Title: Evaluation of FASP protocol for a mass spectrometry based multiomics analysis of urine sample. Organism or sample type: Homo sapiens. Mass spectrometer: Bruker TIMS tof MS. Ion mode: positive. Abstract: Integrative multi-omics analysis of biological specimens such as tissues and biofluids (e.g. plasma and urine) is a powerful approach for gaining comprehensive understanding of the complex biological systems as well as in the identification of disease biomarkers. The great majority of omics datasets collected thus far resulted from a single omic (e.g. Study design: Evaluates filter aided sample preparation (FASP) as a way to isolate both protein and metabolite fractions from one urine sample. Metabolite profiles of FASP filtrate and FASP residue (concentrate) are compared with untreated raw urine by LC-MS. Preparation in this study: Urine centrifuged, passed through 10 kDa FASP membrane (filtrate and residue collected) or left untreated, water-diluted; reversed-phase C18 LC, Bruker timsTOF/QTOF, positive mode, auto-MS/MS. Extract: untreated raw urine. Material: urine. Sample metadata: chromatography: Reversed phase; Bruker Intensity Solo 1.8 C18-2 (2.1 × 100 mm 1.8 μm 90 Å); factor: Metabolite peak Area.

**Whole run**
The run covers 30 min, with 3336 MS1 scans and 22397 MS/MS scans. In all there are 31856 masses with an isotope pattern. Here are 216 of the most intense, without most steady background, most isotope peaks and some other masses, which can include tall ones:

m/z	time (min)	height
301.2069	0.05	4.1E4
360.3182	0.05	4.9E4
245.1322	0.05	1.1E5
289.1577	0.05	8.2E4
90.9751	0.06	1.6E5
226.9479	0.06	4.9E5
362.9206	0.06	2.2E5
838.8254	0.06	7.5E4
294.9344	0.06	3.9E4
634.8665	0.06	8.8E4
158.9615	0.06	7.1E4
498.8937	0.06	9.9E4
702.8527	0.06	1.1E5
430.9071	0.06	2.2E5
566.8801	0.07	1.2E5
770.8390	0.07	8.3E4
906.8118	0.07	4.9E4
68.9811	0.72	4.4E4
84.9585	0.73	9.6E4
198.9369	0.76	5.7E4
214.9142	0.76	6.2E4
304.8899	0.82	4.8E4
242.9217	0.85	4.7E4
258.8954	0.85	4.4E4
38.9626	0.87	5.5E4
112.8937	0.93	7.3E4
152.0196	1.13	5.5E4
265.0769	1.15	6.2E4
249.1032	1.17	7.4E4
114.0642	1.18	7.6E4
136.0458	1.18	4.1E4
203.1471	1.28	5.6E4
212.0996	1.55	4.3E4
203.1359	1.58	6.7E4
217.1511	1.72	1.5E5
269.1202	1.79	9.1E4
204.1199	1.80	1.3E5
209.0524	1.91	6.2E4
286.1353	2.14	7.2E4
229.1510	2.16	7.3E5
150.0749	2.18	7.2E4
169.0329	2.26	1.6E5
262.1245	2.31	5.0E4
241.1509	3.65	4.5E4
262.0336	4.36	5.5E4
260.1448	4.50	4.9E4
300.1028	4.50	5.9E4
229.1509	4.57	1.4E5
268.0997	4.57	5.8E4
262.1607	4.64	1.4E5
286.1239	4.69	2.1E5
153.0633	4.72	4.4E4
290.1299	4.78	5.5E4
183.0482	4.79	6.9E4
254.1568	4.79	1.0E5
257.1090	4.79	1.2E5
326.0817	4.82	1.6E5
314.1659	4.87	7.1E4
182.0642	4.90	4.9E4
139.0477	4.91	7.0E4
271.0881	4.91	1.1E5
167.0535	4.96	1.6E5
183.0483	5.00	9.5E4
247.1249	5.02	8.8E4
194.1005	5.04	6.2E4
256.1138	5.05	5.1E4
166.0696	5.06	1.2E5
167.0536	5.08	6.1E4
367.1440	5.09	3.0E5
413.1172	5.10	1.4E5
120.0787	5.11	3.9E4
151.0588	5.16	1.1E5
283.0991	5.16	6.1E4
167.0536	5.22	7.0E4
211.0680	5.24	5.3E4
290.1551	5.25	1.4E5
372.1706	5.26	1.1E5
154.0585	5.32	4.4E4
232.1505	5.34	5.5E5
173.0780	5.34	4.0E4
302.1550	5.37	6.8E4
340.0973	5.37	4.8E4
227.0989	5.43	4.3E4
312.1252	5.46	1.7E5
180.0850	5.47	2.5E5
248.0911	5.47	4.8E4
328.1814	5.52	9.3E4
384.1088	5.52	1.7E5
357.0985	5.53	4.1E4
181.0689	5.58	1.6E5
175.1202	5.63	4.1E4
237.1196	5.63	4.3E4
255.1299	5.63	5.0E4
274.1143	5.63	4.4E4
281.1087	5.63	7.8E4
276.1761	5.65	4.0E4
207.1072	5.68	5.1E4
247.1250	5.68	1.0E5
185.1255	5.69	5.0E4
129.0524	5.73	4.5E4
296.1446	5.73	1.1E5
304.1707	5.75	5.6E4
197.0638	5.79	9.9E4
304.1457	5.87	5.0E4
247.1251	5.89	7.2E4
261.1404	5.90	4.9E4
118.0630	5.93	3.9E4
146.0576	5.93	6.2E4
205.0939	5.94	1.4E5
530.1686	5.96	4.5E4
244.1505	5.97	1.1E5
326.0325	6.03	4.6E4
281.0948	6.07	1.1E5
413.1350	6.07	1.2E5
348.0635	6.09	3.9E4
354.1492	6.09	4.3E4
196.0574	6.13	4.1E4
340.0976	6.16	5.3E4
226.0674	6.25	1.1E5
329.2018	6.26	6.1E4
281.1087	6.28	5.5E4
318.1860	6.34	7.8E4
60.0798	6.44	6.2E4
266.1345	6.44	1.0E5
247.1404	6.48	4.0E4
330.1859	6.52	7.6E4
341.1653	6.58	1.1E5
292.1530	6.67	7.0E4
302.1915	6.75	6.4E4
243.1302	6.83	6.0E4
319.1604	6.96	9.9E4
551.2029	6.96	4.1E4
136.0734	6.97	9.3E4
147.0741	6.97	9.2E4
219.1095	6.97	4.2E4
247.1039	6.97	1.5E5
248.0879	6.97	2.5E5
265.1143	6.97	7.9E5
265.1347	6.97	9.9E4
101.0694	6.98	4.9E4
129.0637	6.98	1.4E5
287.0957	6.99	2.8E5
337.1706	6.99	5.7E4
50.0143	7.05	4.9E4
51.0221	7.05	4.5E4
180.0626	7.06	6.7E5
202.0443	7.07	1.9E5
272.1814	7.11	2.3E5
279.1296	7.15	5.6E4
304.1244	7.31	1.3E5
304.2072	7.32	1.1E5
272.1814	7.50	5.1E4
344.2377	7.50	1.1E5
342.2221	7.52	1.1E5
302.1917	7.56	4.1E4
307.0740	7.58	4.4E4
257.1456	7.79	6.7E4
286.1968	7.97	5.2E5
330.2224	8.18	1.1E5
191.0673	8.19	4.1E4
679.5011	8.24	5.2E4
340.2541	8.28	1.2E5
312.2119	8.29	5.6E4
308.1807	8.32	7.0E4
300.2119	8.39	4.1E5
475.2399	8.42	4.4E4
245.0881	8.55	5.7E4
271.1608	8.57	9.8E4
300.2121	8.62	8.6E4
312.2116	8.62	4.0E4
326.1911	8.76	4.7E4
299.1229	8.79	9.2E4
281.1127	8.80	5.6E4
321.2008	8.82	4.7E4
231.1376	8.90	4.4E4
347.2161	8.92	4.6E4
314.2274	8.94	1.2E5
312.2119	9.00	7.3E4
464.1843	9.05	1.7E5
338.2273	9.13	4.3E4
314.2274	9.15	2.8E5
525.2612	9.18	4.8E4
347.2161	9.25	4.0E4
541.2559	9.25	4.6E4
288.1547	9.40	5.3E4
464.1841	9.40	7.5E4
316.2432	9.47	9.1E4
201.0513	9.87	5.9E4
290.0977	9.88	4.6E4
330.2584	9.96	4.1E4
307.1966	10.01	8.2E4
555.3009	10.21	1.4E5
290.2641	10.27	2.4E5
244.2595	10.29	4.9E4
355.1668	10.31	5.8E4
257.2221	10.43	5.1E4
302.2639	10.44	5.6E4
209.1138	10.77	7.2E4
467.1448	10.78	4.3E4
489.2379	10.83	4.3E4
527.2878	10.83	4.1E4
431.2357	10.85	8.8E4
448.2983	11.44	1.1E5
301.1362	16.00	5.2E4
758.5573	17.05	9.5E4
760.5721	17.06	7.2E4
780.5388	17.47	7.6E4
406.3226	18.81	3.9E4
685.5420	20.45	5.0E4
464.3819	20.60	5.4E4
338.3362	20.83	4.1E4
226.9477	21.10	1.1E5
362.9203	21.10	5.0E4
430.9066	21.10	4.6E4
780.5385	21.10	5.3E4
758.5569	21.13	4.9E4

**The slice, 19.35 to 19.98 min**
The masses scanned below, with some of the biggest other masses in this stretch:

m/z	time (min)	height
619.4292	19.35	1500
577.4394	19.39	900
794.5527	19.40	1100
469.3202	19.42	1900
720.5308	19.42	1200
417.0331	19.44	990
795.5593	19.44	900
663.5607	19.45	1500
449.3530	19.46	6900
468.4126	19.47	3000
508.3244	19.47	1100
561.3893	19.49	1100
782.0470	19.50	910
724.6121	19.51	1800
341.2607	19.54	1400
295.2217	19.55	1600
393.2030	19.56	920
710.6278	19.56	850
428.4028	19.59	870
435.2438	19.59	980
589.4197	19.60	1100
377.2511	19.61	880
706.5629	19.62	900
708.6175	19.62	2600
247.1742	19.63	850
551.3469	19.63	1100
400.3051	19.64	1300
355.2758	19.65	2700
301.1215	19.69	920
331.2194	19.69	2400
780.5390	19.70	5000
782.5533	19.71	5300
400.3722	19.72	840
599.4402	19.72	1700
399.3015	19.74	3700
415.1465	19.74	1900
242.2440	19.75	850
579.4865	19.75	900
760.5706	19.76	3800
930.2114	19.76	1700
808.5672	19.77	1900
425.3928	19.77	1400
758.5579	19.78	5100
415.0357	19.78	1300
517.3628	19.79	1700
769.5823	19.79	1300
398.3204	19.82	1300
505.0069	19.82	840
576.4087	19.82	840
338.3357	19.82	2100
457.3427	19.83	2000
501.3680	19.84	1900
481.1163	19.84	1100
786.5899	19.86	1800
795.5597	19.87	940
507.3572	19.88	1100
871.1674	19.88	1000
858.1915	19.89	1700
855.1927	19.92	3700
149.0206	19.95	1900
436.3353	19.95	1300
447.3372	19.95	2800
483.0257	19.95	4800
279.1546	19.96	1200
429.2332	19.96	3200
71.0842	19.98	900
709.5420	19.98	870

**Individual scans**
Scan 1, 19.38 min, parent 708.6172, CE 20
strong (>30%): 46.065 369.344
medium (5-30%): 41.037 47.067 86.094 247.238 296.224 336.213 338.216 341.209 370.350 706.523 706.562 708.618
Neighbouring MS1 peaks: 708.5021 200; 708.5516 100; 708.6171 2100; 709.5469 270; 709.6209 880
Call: Fragments with one fitting formula: 86.094 C5H12N+, 46.065 C2H8N+, 41.037 C3H5+.

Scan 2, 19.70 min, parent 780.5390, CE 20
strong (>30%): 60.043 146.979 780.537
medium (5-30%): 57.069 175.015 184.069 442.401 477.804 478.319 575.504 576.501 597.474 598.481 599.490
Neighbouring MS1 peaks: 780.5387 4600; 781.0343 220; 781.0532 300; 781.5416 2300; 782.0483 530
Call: Fragments with one fitting formula: 60.043 C2H6NO+, 57.069 C4H9+.

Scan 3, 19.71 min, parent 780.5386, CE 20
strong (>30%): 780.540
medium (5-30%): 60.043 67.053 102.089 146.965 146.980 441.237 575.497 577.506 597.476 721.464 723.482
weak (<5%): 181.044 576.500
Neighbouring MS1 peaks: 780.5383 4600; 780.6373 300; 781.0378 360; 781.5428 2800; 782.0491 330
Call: Composition C42H80NNaO8P+; not identified further. Confidence 0.91. Class: Glycerophospholipids. This scan alone may not settle the call.
Peaks:
- m/z 60.043 C2H6NO+
- m/z 102.089 C5H12NO+
- m/z 723.482 C39H73NaO8P+ (C3H7N lost)
- m/z 780.540 C42H80NNaO8P+ (precursor)

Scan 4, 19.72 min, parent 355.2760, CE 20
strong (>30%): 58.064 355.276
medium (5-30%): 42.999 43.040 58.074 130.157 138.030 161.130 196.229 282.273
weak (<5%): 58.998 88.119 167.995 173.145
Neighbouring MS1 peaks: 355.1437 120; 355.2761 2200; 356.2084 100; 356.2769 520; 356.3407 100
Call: Fragments with one fitting formula: 130.157 C8H20N+, 58.064 C3H8N+.

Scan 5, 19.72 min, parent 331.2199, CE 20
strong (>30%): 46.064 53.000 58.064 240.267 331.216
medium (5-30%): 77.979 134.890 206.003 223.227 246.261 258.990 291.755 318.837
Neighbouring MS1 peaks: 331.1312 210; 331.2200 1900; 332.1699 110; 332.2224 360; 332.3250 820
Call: Fragments with one fitting formula: 58.064 C3H8N+, 46.064 C2H8N+.

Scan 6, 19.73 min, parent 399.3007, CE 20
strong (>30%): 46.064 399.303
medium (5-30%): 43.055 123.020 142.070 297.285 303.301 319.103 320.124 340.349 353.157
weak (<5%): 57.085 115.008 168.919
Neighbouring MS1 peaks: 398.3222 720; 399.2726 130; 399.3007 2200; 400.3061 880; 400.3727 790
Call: Fragments with one fitting formula: 46.064 C2H8N+, 43.055 C3H7+.

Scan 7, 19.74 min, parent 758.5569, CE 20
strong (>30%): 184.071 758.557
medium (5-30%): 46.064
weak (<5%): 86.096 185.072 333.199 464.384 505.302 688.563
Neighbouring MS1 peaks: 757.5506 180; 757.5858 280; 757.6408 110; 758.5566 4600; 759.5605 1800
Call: Best ion formula, uncertain: C42H81NO8P+. Confidence 0.60.
Peaks:
- m/z 46.064 C2H8N+
- m/z 184.071 C5H15NO4P+
- m/z 758.557 C42H81NO8P+ (precursor)

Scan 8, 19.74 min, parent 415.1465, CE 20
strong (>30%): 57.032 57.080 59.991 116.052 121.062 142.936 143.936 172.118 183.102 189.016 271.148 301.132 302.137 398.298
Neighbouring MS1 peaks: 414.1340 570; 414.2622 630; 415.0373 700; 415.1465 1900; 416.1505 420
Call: Fragments with one fitting formula: 57.032 C3H5O+.

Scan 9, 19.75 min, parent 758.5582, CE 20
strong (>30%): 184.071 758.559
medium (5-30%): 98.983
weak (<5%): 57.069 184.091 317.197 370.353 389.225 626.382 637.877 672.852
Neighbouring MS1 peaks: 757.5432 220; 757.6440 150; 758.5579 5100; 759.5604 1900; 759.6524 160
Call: Best ion formula, uncertain: C42H81NO8P+. Confidence 0.51.
Peaks:
- m/z 57.069 C4H9+
- m/z 98.983 H4O4P+
- m/z 184.071 C5H15NO4P+
- m/z 758.559 C42H81NO8P+ (precursor)

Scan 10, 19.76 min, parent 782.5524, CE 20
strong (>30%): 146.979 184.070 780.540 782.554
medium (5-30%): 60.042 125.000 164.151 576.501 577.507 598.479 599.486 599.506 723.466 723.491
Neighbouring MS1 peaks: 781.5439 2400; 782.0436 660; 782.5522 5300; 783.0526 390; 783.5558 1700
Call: Fragments with one fitting formula: 60.042 C2H6NO+.

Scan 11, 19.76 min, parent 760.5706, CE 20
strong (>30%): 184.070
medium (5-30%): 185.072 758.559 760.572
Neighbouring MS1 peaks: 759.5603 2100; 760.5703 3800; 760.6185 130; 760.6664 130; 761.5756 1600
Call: Composition C42H83NO8P+; not identified further. Confidence 0.95. Class: Glycerophospholipids. This scan alone may not settle the call.

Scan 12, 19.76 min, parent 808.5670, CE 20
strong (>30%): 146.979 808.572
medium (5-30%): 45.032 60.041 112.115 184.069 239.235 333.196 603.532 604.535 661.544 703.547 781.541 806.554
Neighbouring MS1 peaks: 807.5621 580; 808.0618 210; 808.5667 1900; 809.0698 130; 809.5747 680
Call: Fragments with one fitting formula: 45.032 C2H5O+.

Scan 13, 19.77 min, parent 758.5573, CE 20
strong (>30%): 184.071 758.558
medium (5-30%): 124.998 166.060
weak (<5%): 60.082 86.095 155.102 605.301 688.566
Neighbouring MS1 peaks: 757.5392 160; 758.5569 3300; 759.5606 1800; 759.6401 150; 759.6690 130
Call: Likely the lipid PC 34:2 (C42H80NO8P, [M+H]+). Confidence 0.87.
Peaks:
- m/z 124.998 C2H6O4P+
- m/z 166.060 C5H13NO3P+
- m/z 184.071 C5H15NO4P+
- m/z 758.558 C42H81NO8P+ (precursor)

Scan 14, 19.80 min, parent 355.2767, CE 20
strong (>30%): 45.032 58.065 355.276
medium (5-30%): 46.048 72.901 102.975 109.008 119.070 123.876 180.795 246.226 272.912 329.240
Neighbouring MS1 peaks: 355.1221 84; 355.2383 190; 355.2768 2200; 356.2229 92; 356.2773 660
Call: Fragments with one fitting formula: 58.065 C3H8N+, 45.032 C2H5O+.

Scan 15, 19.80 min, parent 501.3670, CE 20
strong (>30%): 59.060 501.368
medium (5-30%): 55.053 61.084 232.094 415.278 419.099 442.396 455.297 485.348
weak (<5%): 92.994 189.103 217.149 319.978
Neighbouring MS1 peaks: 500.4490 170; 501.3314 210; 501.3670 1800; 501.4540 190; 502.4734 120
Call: Fragments with one fitting formula: 59.060 C2H7N2+, 55.053 C4H7+.

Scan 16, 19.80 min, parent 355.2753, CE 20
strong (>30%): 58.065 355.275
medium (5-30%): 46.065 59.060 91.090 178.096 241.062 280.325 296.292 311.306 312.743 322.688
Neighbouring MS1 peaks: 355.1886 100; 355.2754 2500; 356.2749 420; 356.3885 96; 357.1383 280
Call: Fragments with one fitting formula: 59.060 C2H7N2+, 58.065 C3H8N+, 46.065 C2H8N+.

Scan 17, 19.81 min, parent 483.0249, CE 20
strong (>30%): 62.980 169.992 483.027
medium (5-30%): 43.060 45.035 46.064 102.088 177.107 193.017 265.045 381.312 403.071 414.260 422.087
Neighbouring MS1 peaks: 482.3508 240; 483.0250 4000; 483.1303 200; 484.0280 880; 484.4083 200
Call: Precursor loses SO3 to 403.071. Fragments with one fitting formula: 46.064 C2H8N+, 45.035 C2H5O+.

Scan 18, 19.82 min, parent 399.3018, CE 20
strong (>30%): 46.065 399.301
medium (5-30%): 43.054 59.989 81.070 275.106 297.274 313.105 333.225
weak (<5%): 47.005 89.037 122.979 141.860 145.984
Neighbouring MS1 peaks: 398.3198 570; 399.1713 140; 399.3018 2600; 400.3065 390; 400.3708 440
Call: Fragments with one fitting formula: 46.065 C2H8N+, 43.054 C3H7+.

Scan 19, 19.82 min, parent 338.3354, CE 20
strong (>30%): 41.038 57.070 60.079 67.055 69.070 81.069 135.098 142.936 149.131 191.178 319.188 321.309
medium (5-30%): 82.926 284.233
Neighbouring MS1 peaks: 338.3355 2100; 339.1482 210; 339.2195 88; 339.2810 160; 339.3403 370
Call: Best ion formula, uncertain: C22H44NO+. This scan alone may not settle the call. Confidence 0.75.
Peaks:
- m/z 41.038 C3H5+
- m/z 57.070 C4H9+
- m/z 60.079 C3H10N+
- m/z 67.055 C5H7+
- m/z 69.070 C5H9+
- m/z 81.069 C6H9+
- m/z 149.131 C11H17+

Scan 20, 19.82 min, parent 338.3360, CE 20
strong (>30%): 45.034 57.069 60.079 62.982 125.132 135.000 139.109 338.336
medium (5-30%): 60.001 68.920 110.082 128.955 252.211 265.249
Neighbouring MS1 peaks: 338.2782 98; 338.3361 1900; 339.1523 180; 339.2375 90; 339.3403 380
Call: Best ion formula, uncertain: C22H44NO+. This scan alone may not settle the call. Confidence 0.76.
Peaks:
- m/z 45.034 C2H5O+
- m/z 57.069 C4H9+
- m/z 60.079 C3H10N+
- m/z 125.132 C9H17+
- m/z 265.249 C18H33O+ (C4H11N lost)
- m/z 338.336 C22H44NO+ (precursor)

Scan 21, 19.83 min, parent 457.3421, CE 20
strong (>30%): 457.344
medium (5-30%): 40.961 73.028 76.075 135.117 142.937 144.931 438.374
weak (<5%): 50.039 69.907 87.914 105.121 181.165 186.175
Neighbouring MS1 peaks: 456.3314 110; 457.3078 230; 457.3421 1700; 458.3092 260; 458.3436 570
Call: Fragments with one fitting formula: 135.117 C10H15+, 76.075 C3H10NO+, 73.028 C3H5O2+.

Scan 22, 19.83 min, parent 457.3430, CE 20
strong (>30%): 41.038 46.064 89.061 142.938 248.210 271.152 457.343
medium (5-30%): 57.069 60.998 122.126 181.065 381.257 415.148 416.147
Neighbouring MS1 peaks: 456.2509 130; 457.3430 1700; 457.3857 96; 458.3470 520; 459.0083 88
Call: Fragments with one fitting formula: 89.061 C4H9O2+, 57.069 C4H9+, 46.064 C2H8N+, 41.038 C3H5+.

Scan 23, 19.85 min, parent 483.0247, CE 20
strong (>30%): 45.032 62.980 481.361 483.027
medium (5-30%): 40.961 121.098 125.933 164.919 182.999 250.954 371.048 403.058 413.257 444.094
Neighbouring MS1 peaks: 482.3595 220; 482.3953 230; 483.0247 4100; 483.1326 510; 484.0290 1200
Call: Precursor loses HPO3 to 403.058. Fragments with one fitting formula: 45.032 C2H5O+.

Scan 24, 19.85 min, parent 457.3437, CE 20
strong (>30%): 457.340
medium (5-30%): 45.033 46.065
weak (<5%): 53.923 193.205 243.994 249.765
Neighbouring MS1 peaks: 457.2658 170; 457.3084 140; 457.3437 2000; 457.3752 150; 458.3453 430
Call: Fragments with one fitting formula: 46.065 C2H8N+, 45.033 C2H5O+.

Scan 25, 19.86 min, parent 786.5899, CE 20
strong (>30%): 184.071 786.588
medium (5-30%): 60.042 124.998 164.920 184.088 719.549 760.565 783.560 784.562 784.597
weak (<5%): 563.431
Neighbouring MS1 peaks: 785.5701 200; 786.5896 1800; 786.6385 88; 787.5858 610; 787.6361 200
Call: A weak lead: PC 36:2, C44H85NO8P, [M]+. Confidence 0.58.
Peaks:
- m/z 124.998 C2H6O4P+
- m/z 184.071 C5H15NO4P+
- m/z 719.549 C40H80O8P+ (C4H5N lost)
- m/z 786.588 C44H85NO8P+ (precursor)

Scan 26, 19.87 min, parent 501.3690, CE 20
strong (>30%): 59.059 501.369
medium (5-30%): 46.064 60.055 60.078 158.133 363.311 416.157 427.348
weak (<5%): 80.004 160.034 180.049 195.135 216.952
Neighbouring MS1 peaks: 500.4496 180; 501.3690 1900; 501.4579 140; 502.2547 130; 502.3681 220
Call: Fragments with one fitting formula: 59.059 C2H7N2+, 46.064 C2H8N+.

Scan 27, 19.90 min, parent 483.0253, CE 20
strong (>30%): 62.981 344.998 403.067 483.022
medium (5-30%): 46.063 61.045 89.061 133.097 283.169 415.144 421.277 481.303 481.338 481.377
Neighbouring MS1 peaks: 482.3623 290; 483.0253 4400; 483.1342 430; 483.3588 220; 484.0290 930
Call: Fragments with one fitting formula: 89.061 C4H9O2+, 46.063 C2H8N+.

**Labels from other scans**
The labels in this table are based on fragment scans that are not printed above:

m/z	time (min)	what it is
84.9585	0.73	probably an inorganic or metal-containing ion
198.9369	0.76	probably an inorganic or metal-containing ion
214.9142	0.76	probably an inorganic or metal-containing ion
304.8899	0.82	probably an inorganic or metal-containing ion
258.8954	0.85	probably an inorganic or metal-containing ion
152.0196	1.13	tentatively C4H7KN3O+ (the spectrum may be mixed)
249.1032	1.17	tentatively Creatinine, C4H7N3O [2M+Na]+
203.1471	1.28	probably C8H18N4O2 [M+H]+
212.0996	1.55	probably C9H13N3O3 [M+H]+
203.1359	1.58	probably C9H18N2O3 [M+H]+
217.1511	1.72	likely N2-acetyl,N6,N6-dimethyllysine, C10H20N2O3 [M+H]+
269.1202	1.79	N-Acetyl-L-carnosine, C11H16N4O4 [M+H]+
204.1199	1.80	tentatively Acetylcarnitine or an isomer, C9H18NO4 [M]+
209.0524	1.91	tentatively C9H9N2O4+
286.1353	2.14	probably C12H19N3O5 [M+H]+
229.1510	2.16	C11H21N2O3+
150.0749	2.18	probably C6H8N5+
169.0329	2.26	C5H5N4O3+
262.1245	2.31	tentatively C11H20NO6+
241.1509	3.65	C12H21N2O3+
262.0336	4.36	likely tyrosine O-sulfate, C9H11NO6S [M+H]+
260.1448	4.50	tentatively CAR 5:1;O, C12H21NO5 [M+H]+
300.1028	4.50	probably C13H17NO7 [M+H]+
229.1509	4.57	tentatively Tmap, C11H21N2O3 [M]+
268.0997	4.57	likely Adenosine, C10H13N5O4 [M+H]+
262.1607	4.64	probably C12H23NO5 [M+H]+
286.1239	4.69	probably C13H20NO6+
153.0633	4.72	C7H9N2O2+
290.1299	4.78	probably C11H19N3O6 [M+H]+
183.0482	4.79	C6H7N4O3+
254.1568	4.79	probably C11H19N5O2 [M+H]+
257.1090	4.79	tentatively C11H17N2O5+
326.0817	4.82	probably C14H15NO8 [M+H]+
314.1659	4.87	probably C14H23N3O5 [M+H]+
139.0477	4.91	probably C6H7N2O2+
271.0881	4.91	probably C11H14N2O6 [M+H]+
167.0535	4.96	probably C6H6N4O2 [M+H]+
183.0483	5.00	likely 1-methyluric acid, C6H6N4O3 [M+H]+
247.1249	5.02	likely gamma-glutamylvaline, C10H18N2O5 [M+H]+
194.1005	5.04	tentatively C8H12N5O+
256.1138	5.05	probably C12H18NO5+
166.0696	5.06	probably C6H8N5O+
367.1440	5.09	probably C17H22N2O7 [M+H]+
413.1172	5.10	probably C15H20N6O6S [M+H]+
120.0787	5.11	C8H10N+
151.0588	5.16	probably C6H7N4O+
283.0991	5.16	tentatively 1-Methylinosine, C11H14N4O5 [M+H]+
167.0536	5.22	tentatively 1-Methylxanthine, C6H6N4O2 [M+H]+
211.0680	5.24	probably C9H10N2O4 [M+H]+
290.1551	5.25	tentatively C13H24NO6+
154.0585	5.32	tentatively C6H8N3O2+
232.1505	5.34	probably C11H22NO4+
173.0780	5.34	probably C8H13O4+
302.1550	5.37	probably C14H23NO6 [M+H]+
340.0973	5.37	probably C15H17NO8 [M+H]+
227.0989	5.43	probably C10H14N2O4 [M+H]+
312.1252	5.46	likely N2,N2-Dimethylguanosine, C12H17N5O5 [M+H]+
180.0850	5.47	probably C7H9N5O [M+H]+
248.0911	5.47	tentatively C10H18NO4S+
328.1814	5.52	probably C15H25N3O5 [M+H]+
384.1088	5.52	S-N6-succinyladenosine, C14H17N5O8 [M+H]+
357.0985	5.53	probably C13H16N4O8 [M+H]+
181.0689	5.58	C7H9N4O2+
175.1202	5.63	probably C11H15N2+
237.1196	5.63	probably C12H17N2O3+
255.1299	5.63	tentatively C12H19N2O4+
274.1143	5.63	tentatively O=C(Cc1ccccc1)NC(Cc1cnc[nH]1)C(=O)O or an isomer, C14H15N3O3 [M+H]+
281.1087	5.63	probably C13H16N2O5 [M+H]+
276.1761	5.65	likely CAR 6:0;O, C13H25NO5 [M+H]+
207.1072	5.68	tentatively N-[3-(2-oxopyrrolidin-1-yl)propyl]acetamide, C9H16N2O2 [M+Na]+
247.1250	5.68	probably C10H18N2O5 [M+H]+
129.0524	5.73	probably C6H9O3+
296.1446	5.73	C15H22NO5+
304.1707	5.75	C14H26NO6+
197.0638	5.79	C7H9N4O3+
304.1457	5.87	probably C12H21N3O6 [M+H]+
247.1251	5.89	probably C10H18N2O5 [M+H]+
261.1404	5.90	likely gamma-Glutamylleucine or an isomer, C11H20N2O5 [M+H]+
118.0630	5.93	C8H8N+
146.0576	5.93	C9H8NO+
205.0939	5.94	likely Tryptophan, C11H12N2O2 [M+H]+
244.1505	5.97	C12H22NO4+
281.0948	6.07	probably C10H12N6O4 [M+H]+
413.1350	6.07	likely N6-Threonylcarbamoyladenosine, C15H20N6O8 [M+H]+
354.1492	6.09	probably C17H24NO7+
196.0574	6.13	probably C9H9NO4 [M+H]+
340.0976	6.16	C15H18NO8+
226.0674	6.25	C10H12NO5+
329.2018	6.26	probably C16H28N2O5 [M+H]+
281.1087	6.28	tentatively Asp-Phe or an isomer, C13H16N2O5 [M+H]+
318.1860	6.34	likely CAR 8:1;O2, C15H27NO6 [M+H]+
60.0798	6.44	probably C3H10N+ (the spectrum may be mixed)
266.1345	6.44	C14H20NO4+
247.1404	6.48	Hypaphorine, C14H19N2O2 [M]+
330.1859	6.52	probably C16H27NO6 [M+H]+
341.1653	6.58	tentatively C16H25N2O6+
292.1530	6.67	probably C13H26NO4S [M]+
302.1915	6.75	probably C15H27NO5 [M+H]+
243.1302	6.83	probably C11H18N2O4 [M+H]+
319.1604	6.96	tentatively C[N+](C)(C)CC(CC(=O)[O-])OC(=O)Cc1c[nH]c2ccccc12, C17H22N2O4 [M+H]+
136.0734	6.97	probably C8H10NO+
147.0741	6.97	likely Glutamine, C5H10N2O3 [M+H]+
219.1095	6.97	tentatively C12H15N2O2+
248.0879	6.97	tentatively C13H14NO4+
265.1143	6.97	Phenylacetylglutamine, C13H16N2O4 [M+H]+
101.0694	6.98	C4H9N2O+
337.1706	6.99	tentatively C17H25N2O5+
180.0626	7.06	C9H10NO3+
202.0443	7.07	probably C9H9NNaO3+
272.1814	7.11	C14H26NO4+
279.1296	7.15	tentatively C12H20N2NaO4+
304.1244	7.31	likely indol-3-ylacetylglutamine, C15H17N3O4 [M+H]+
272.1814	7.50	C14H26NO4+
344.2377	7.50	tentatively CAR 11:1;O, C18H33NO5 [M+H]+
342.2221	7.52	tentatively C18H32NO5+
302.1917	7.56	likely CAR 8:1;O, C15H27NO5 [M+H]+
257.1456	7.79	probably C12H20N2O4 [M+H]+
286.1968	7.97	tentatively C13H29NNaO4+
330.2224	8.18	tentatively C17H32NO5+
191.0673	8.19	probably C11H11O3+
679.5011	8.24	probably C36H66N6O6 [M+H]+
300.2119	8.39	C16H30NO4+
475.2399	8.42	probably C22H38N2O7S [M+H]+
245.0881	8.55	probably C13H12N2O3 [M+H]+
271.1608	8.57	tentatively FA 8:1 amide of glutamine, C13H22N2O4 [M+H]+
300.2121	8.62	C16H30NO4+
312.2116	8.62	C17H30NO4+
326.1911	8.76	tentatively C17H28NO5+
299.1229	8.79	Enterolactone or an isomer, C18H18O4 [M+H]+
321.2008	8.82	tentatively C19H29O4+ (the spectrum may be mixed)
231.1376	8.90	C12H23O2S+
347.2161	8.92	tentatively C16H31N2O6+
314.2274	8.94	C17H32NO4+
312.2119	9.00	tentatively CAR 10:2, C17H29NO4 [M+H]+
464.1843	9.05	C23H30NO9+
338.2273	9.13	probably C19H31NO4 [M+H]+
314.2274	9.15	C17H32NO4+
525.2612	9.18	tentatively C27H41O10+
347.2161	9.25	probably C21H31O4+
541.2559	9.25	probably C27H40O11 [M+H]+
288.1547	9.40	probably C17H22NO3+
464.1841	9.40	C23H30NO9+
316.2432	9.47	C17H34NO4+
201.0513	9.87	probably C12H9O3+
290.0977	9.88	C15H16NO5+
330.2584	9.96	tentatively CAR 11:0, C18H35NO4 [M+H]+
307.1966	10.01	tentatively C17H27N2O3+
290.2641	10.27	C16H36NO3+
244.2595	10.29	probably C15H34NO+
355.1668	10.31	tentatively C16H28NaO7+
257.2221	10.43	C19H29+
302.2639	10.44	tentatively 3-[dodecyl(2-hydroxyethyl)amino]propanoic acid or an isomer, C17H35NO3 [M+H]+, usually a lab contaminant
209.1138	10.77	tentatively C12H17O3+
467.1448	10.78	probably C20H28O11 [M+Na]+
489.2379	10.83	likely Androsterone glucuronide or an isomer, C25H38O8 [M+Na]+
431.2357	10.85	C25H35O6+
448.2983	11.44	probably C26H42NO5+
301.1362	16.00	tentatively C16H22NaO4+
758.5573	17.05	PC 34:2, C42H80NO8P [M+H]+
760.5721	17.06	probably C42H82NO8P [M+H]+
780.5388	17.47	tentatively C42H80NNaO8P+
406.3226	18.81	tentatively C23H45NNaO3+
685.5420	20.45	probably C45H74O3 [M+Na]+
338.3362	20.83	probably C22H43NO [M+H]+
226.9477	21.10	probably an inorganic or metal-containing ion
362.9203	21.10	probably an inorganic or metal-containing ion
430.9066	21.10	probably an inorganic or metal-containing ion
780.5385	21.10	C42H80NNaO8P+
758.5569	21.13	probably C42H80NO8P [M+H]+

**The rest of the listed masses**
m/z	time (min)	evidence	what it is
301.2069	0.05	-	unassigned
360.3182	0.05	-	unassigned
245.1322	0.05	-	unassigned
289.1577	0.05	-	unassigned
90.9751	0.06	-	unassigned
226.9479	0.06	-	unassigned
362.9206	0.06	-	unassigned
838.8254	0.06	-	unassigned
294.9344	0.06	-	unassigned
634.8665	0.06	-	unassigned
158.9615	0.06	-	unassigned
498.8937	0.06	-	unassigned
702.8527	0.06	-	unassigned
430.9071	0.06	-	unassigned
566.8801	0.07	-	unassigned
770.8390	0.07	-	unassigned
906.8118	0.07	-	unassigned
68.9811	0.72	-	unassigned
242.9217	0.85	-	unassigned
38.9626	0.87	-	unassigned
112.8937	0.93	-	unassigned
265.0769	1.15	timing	probably [2M+K]+ of the molecule that gives 249.1032 (tentatively Creatinine)
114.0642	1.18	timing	probably [M+H]+ of the molecule that gives 249.1032 (tentatively Creatinine)
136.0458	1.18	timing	probably [M+Na]+ of the molecule that gives 249.1032 (tentatively Creatinine)
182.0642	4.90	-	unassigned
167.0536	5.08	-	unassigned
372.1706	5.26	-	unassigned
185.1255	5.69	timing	probably [M+H]+ of the molecule that gives 207.1072 (tentatively N-[3-(2-oxopyrrolidin-1-yl)propyl]acetamide)
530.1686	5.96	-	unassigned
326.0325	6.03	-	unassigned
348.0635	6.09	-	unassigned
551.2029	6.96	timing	probably [2M+Na]+ of the molecule that gives 265.1143 (Phenylacetylglutamine)
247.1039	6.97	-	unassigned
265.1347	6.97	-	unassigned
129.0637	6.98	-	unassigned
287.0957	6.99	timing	probably [M+Na]+ of the molecule that gives 265.1143 (Phenylacetylglutamine)
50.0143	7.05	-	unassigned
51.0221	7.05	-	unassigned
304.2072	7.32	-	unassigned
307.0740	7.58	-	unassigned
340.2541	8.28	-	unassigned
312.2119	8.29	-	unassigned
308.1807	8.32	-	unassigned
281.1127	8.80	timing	probably [M+H-H2O]+ of the molecule that gives 299.1229 (Enterolactone or an isomer)
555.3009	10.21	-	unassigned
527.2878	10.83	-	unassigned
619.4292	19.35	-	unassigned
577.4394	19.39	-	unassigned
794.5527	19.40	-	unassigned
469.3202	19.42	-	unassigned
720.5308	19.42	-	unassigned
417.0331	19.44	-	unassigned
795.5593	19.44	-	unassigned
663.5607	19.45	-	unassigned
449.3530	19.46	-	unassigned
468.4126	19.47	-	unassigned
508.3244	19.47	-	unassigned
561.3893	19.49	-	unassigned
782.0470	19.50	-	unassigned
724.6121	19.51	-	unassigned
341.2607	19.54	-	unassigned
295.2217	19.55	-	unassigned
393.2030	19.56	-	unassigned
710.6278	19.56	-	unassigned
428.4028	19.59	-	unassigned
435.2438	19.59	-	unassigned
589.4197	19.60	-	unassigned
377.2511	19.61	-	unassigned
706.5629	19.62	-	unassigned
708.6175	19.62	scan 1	unassigned
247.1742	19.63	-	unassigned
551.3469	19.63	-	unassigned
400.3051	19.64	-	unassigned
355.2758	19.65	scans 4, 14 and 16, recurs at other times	unassigned (perhaps background, or a peak's tail)
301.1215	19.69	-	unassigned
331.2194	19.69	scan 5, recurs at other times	unassigned (perhaps background, or a peak's tail)
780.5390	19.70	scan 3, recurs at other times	probably C42H80NNaO8P+ (perhaps background, or a peak's tail)
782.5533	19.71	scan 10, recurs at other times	unassigned (perhaps background, or a peak's tail)
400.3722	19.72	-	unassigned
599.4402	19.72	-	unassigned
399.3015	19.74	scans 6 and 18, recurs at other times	unassigned (perhaps background, or a peak's tail)
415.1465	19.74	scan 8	unassigned
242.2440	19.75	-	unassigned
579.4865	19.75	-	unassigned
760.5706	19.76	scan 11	probably C42H83NO8P+
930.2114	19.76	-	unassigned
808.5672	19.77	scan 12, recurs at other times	unassigned (perhaps background, or a peak's tail)
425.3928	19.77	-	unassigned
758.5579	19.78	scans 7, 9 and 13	likely PC 34:2, C42H80NO8P [M+H]+
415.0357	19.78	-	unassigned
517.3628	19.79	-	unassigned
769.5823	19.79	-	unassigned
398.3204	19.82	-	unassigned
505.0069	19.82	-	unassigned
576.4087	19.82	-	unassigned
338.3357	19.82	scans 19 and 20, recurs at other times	tentatively C22H44NO+ (perhaps background, or a peak's tail)
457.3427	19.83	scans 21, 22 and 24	unassigned
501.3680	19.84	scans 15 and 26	unassigned
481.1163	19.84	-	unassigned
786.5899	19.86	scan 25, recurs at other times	tentatively PC 36:2, C44H85NO8P [M]+ (perhaps background, or a peak's tail)
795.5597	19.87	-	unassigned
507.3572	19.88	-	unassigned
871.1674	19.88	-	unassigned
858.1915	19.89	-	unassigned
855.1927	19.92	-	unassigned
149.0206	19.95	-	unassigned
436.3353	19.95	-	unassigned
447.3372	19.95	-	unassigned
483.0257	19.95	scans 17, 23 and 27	unassigned
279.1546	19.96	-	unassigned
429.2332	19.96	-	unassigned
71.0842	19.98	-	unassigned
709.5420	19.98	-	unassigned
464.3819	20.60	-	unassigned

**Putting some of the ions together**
- At 1.17 min, 4 masses probably come from one molecule, tentatively Creatinine (C4H7N3O): 249.1032 [2M+Na]+, 114.0642 [M+H]+, 136.0458 [M+Na]+ and 265.0769 [2M+K]+.
- At 5.68 min, 2 masses probably come from one molecule, tentatively N-[3-(2-oxopyrrolidin-1-yl)propyl]acetamide (C9H16N2O2): 207.1072 [M+Na]+ and 185.1255 [M+H]+.
- At 6.97 min, 3 masses probably come from one molecule, Phenylacetylglutamine (C13H16N2O4): 265.1143 [M+H]+, 287.0957 [M+Na]+ and 551.2029 [2M+Na]+.
- At 8.79 min, 2 masses probably come from one molecule, Enterolactone or an isomer (C18H18O4): 299.1229 [M+H]+ and 281.1127 [M+H-H2O]+.